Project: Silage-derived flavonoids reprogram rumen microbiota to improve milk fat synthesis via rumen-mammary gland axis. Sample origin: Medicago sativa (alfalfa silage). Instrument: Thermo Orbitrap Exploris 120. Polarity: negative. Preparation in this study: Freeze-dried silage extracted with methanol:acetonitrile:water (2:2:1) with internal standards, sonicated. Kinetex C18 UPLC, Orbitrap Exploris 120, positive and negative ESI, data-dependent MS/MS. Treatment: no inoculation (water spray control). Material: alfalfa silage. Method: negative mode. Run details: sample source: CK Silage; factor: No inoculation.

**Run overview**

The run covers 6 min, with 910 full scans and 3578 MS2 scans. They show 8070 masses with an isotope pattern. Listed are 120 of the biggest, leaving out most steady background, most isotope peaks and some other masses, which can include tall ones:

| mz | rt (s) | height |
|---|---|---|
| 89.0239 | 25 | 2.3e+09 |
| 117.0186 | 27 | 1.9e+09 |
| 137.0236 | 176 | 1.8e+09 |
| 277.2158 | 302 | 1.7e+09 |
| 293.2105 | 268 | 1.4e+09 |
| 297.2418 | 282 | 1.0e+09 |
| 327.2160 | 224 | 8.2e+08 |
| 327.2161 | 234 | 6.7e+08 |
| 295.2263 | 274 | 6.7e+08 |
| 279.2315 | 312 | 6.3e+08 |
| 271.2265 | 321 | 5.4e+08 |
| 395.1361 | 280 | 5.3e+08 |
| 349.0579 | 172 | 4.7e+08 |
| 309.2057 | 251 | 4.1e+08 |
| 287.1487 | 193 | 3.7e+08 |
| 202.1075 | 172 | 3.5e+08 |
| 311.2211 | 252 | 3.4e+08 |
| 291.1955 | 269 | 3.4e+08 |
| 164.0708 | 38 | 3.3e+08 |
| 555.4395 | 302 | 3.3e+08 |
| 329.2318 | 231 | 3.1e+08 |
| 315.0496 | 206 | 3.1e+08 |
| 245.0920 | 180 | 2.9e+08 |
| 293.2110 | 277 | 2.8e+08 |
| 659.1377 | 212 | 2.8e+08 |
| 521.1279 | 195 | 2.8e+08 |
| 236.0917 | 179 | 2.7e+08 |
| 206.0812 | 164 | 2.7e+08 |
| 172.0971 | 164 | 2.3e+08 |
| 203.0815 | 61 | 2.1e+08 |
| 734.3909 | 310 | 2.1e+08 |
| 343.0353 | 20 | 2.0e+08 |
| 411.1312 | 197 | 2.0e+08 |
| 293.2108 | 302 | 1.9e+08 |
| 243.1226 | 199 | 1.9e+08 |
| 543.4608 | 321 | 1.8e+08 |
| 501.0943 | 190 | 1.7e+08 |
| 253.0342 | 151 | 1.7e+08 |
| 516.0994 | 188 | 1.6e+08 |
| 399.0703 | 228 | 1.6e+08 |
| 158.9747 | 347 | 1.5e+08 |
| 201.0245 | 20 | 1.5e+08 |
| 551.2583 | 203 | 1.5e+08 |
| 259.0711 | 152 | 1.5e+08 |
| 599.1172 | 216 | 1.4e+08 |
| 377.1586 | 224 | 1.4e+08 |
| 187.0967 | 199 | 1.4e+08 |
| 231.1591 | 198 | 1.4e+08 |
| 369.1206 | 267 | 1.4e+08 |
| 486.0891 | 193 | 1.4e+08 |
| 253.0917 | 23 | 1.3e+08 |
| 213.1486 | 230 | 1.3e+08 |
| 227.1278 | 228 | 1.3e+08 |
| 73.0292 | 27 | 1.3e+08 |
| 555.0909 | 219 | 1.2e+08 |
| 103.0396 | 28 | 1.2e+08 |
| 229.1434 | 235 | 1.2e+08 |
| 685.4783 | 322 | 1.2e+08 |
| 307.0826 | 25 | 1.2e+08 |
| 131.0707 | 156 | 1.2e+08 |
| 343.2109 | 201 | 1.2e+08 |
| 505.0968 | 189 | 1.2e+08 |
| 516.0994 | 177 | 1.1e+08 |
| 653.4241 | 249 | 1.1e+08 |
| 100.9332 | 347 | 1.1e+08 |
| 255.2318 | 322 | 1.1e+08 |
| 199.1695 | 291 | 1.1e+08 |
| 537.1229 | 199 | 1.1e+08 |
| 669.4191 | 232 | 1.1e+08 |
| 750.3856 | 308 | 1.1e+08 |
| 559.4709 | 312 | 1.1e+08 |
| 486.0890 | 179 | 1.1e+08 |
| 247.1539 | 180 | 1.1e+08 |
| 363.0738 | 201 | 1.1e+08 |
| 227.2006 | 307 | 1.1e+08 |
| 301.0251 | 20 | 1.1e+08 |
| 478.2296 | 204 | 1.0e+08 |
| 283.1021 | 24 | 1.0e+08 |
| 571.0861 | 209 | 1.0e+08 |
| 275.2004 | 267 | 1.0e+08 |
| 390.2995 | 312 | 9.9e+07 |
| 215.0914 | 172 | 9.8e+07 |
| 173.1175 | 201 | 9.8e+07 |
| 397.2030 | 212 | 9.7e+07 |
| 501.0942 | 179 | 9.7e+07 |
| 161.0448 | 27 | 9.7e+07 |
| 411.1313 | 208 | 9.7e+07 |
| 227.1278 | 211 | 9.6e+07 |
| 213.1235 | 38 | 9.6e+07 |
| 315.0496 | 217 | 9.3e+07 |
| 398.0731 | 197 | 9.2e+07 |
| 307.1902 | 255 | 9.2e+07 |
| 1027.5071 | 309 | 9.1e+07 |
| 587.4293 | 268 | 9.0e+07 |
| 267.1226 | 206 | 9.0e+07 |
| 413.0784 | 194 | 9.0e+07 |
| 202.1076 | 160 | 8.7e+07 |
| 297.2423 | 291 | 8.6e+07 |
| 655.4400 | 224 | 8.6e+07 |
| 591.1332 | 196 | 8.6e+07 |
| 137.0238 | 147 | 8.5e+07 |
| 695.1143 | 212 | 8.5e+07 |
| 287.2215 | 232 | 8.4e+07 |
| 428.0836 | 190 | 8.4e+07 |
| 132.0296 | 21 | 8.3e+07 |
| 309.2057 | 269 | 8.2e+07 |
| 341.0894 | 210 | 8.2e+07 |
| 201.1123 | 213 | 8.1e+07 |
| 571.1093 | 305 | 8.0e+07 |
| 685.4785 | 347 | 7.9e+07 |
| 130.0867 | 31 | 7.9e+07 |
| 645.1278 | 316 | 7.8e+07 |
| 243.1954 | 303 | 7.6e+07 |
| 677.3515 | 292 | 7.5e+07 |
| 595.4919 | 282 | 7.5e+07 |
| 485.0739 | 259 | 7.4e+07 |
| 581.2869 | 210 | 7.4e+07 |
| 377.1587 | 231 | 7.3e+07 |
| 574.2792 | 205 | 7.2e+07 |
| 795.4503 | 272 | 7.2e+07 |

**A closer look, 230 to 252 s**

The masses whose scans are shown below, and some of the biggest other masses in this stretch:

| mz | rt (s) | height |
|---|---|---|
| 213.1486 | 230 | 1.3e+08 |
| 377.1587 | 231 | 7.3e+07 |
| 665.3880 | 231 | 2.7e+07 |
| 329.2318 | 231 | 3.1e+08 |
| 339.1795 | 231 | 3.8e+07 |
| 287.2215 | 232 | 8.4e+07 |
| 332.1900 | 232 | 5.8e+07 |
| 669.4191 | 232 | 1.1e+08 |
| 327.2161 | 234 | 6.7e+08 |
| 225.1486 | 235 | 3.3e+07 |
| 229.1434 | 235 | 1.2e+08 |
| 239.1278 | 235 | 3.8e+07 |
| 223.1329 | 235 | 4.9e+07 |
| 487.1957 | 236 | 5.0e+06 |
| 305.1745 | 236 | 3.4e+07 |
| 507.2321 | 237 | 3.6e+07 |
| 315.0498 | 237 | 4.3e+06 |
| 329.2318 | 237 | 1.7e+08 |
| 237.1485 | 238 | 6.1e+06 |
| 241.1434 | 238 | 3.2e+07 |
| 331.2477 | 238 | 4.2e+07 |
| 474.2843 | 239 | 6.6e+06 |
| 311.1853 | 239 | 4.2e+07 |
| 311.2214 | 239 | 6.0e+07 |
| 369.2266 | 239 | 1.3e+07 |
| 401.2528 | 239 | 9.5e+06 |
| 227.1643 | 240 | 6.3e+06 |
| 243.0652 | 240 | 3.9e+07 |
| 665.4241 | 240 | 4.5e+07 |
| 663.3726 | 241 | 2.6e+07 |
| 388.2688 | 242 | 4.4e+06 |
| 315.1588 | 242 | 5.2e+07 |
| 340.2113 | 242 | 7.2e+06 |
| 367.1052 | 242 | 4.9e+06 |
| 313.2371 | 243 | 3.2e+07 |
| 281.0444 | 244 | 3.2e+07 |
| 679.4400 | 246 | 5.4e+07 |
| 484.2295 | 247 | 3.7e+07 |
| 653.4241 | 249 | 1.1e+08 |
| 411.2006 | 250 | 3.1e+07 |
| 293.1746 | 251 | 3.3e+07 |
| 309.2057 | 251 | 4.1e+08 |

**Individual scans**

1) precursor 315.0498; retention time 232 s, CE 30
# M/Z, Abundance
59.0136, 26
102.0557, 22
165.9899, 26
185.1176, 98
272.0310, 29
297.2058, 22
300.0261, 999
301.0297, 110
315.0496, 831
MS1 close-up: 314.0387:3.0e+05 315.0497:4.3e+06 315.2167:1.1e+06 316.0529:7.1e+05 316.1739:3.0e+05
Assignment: Composition C16H11O7-; not identified further. Estimated probability 1.00. Likely class: Flavonoids.
Annotated peaks:
  315.0496 = precursor
  300.0261 = C15H8O7-•

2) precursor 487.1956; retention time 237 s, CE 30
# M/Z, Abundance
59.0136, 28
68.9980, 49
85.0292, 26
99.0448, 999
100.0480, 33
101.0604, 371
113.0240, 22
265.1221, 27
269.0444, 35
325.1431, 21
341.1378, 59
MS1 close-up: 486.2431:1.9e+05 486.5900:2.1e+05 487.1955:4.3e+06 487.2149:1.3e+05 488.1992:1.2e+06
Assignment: Ion C26H31O9-, likely [M-H]- of C26H32O9; structure open. Estimated probability 0.73.
Annotated peaks:
  341.1378 = C20H21O5-
  101.0604 = C5H9O2-
  99.0448 = C5H7O2-
  68.9980 = C3HO2-

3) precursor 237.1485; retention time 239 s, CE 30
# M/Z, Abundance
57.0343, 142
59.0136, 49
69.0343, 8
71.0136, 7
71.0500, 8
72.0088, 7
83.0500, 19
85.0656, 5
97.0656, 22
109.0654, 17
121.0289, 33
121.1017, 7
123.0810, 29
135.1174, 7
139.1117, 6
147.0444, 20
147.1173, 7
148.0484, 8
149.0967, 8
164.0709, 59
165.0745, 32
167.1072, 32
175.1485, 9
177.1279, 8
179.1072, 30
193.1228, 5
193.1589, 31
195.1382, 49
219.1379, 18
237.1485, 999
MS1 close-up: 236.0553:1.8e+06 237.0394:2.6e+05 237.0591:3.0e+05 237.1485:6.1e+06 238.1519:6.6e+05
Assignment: Tentatively the lipid FA 14:3;O (C14H22O3, [M-H]-). Estimated probability 0.52.
Annotated peaks:
  237.1485 = precursor
  219.1379 = C14H19O2- loss of H2O
  195.1382 = C12H19O2- loss of C2H2O
  193.1589 = C13H21O- loss of CO2
  179.1072 = C11H15O2- loss of C3H6O
  177.1279 = C12H17O- loss of C2H4O2
  175.1485 = C13H19- loss of CH2O3
  167.1072 = C10H15O2- loss of C4H6O
  149.0967 = C10H13O- loss of C4H8O2
  147.1173 = C11H15- loss of C3H6O3
  139.1117 = C9H15O- loss of C5H6O2
  135.1174 = C10H15-
  123.0810 = C8H11O-
  121.1017 = C9H13-
  121.0289 = C7H5O2-
  109.0654 = C7H9O-
  97.0656 = C6H9O-
  83.0500 = C5H7O-
  71.0500 = C4H7O-
  71.0136 = C3H3O2-
  69.0343 = C4H5O-
  59.0136 = C2H3O2-
  57.0343 = C3H5O-

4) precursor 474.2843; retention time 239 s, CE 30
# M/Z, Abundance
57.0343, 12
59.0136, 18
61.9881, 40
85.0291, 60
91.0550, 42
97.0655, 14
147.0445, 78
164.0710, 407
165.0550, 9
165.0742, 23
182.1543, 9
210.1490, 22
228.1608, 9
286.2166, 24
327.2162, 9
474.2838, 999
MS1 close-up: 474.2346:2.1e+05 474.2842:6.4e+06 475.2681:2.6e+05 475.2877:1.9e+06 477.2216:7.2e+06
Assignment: Ion C27H40NO6-, likely [M-H]- of C27H41NO6; structure open. Estimated probability 0.97. Likely class: Carboxylic acids and derivatives.
Annotated peaks:
  474.2838 = precursor
  286.2166 = C19H28NO-
  210.1490 = C12H20NO2-
  164.0710 = C9H10NO2-
  147.0445 = C9H7O2-
  91.0550 = C7H7-
  85.0291 = C4H5O2-
  59.0136 = C2H3O2-

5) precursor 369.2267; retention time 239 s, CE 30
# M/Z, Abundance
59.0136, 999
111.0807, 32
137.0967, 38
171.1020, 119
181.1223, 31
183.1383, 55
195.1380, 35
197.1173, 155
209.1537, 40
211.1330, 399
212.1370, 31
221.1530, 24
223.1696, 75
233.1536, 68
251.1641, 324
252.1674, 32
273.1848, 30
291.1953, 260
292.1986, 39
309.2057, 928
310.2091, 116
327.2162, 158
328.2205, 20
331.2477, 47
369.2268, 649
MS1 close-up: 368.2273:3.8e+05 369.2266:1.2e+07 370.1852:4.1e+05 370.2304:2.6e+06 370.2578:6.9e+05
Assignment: Composition C20H33O6-; not identified further. Estimated probability 1.00.
Annotated peaks:
  369.2268 = precursor
  327.2162 = C18H31O5- loss of C2H2O
  309.2057 = C18H29O4- loss of C2H4O2
  291.1953 = C18H27O3- loss of C2H6O3
  251.1641 = C15H23O3-
  233.1536 = C15H21O2-
  223.1696 = C14H23O2-
  211.1330 = C12H19O3-
  209.1537 = C13H21O2-
  197.1173 = C11H17O3-
  183.1383 = C11H19O2-
  171.1020 = C9H15O3-
  59.0136 = C2H3O2-

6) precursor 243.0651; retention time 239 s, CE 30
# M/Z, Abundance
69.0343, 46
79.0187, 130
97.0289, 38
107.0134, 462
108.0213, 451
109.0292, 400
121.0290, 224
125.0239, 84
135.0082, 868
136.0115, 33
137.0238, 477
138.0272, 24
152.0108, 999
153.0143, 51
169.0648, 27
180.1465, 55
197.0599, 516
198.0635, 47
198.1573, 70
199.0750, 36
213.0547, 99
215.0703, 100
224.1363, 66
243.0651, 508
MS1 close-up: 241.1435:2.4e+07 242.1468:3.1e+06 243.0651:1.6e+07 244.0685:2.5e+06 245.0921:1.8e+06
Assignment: Composition C14H11O4-; not identified further. Estimated probability 1.00. Likely class: Benzene and substituted derivatives.
Annotated peaks:
  243.0651 = precursor
  215.0703 = C13H11O3- loss of CO
  213.0547 = C13H9O3- loss of CH2O
  197.0599 = C13H9O2- loss of CH2O2
  152.0108 = C7H4O4-•
  137.0238 = C7H5O3-
  125.0239 = C6H5O3-
  121.0290 = C7H5O2-
  109.0292 = C6H5O2-
  108.0213 = C6H4O2-•
  79.0187 = C5H3O-
  69.0343 = C4H5O-

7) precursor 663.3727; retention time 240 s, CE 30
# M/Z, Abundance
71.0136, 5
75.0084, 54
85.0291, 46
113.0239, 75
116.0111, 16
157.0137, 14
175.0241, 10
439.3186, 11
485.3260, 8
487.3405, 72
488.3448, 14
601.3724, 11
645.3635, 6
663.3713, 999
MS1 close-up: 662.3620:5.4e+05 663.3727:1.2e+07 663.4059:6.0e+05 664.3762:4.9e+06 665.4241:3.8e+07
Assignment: Level 3: related to the [M-H]- ion of Olean-12-en-28-oic acid, 3-(beta-D-glucopyranuronosyloxy)-23-hydroxy-, (3beta,5xi,9xi,18xi)-, CC1(C)CCC2(C(=O)O)CCC3(C)C(=CCC4C5(C)CCC(OC6OC(C(=O)O)C(O)C(O)C6O)C(C)(CO)C5CCC43C)C2C1, with +O (+15.9949 Da). (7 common, 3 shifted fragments) Formula C36H56O11, [M-H]-. Suggests an extra oxygen (hydroxylated or oxidized form). The link is tentative.
Annotated peaks:
  663.3713 = precursor
  487.3405 = C30H47O5-
  485.3260 = C30H45O5-
  175.0241 = C6H7O6-
  157.0137 = C6H5O5-
  113.0239 = C5H5O3-
  85.0291 = C4H5O2-
  75.0084 = C2H3O3-
  71.0136 = C3H3O2-

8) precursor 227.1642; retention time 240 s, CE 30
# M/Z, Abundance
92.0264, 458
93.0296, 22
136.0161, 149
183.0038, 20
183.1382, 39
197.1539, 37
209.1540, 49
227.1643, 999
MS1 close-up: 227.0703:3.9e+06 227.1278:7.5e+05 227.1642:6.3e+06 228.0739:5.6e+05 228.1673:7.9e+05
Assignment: Ion C13H23O3-, likely [M-H]- of C13H24O3; structure open. Estimated probability 0.96.
Annotated peaks:
  227.1643 = precursor
  209.1540 = C13H21O2- loss of H2O
  197.1539 = C12H21O2- loss of CH2O
  183.1382 = C11H19O2- loss of C2H4O
  92.0264 = C6H4O-•

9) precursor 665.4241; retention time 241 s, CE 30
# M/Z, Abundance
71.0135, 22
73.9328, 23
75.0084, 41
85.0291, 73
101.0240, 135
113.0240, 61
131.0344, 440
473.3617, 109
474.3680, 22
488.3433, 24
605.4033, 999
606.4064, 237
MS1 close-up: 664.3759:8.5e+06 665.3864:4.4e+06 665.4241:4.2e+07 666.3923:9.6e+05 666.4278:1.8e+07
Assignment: Composition C37H61O10-; not identified further. Estimated probability 0.93.
Annotated peaks:
  605.4033 = C35H57O8- loss of C2H4O2
  473.3617 = C30H49O4-
  131.0344 = C5H7O4-
  113.0240 = C5H5O3-
  101.0240 = C4H5O3-
  85.0291 = C4H5O2-
  75.0084 = C2H3O3-

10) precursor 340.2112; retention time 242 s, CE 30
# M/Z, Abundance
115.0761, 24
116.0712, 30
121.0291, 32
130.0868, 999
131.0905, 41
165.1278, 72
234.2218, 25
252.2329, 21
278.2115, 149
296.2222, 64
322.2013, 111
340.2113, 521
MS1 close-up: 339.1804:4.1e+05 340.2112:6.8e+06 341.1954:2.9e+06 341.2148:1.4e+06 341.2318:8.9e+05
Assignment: Ion C18H30NO5-, likely [M-H]- of C18H31NO5; structure open. Estimated probability 0.99. Likely class: Carboxylic acids and derivatives.
Annotated peaks:
  340.2113 = precursor
  322.2013 = C18H28NO4- loss of H2O
  296.2222 = C17H30NO3- loss of CO2
  278.2115 = C17H28NO2- loss of CH2O3
  165.1278 = C11H17O-
  130.0868 = C6H12NO2-

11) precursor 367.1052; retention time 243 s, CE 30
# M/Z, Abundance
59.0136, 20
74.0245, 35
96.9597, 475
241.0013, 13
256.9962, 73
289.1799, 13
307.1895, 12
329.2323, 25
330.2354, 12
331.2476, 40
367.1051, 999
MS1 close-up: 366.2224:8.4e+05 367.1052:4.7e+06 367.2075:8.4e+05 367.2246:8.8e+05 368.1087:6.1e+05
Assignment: Ion C14H23O9S-, likely [M-H]- of C14H24O9S; structure open. Estimated probability 0.98.
Annotated peaks:
  367.1051 = precursor
  256.9962 = C6H9O9S-
  96.9597 = HO4S-
  59.0136 = C2H3O2-

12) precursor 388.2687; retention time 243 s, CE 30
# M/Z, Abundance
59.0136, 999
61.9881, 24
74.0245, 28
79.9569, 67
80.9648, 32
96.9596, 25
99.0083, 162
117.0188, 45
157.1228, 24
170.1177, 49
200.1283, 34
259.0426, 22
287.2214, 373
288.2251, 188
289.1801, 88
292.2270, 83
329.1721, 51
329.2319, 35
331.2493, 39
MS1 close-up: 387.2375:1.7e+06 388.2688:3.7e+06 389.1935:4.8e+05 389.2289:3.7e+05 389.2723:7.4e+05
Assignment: Composition C20H38NO6-; not identified further. Estimated probability 0.90.
Annotated peaks:
  292.2270 = C18H30NO2-
  289.1801 = C18H25O3-
  287.2214 = C16H31O4-
  170.1177 = C9H16NO2-
  117.0188 = C4H5O4-
  99.0083 = C4H3O3-
  59.0136 = C2H3O2-

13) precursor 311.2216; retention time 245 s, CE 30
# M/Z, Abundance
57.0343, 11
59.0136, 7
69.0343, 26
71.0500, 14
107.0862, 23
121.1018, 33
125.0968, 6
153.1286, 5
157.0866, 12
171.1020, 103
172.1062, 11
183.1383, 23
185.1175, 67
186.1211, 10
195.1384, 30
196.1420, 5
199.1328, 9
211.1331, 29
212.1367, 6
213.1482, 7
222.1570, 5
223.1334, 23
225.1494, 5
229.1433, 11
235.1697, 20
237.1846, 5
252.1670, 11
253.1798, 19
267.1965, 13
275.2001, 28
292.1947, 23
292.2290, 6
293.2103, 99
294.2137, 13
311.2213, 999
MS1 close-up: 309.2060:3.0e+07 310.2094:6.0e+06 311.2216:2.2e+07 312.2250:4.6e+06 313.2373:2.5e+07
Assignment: Composition C18H31O4-; not identified further. Estimated probability 1.00.
Annotated peaks:
  311.2213 = precursor
  293.2103 = C18H29O3- loss of H2O
  275.2001 = C18H27O2- loss of 2 H2O
  253.1798 = C15H25O3- loss of C3H6O
  237.1846 = C15H25O2- loss of C3H6O2
  235.1697 = C15H23O2- loss of C3H8O2
  229.1433 = C12H21O4- loss of C6H10
  225.1494 = C13H21O3- loss of C5H10O
  223.1334 = C13H19O3- loss of C5H12O
  213.1482 = C12H21O3- loss of C6H10O
  211.1331 = C12H19O3-
  199.1328 = C11H19O3-
  195.1384 = C12H19O2-
  185.1175 = C10H17O3-
  183.1383 = C11H19O2-
  171.1020 = C9H15O3-
  157.0866 = C8H13O3-
  153.1286 = C10H17O-
  125.0968 = C8H13O-
  121.1018 = C9H13-
  107.0862 = C8H11-
  71.0500 = C4H7O-
  69.0343 = C4H5O-
  59.0136 = C2H3O2-
  57.0343 = C3H5O-

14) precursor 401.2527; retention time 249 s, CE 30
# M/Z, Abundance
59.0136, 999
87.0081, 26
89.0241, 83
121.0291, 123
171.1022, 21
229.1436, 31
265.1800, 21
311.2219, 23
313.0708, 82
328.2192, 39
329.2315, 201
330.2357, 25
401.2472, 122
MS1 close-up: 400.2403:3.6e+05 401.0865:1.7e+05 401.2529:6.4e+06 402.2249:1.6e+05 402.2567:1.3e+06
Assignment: Composition C21H37O7-; not identified further. Estimated probability 0.98.
Annotated peaks:
  329.2315 = C18H33O5- loss of C3H4O2
  121.0291 = C7H5O2-
  89.0241 = C3H5O3-
  59.0136 = C2H3O2-

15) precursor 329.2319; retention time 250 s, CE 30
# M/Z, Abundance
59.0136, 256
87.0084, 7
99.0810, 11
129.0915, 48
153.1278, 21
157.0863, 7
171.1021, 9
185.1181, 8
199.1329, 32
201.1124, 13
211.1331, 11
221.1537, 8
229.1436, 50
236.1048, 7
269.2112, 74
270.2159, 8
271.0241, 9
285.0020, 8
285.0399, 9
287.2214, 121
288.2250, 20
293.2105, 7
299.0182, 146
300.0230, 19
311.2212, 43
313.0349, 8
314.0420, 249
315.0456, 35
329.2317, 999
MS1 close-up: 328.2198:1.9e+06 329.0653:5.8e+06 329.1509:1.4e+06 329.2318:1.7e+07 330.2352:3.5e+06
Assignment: Composition C18H33O5-; not identified further. Estimated probability 1.00.
Annotated peaks:
  329.2317 = precursor
  311.2212 = C18H31O4- loss of H2O
  287.2214 = C16H31O4- loss of C2H2O
  269.2112 = C16H29O3- loss of C2H4O2
  229.1436 = C12H21O4-
  211.1331 = C12H19O3-
  201.1124 = C10H17O4-
  199.1329 = C11H19O3-
  153.1278 = C10H17O-
  129.0915 = C7H13O2-
  99.0810 = C6H11O-
  59.0136 = C2H3O2-

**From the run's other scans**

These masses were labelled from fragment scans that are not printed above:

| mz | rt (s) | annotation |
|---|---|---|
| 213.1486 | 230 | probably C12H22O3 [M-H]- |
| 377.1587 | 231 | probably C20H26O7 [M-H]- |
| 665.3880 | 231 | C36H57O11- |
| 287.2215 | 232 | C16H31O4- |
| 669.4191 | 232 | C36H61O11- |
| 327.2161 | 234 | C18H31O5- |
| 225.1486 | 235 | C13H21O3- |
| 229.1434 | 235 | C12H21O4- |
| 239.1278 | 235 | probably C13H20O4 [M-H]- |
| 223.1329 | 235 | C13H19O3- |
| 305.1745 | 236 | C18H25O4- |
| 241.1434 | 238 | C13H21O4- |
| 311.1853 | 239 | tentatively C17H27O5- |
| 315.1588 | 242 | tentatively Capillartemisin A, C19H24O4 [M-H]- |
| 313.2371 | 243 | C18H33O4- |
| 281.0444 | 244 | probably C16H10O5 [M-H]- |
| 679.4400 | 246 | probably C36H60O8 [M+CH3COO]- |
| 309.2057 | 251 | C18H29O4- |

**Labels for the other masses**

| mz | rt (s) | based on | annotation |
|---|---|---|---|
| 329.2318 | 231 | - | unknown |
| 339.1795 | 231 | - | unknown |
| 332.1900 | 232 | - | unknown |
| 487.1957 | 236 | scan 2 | probably C26H32O9 [M-H]- |
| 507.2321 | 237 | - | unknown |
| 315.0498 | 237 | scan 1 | C16H11O7- |
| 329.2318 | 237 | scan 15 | C18H33O5- |
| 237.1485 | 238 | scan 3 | tentatively FA 14:3;O, C14H22O3 [M-H]- |
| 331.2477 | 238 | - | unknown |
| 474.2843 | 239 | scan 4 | probably C27H41NO6 [M-H]- |
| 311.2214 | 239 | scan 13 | C18H31O4- |
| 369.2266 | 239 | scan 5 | C20H33O6- |
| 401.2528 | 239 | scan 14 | C21H37O7- |
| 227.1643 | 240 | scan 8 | probably C13H24O3 [M-H]- |
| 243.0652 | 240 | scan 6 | C14H11O4- |
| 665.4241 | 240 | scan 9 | C37H61O10- |
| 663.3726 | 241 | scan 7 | probably C36H56O11 [M-H]- |
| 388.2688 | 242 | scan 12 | C20H38NO6- |
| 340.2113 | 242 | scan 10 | probably C18H31NO5 [M-H]- |
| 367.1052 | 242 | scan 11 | probably C14H24O9S [M-H]- |
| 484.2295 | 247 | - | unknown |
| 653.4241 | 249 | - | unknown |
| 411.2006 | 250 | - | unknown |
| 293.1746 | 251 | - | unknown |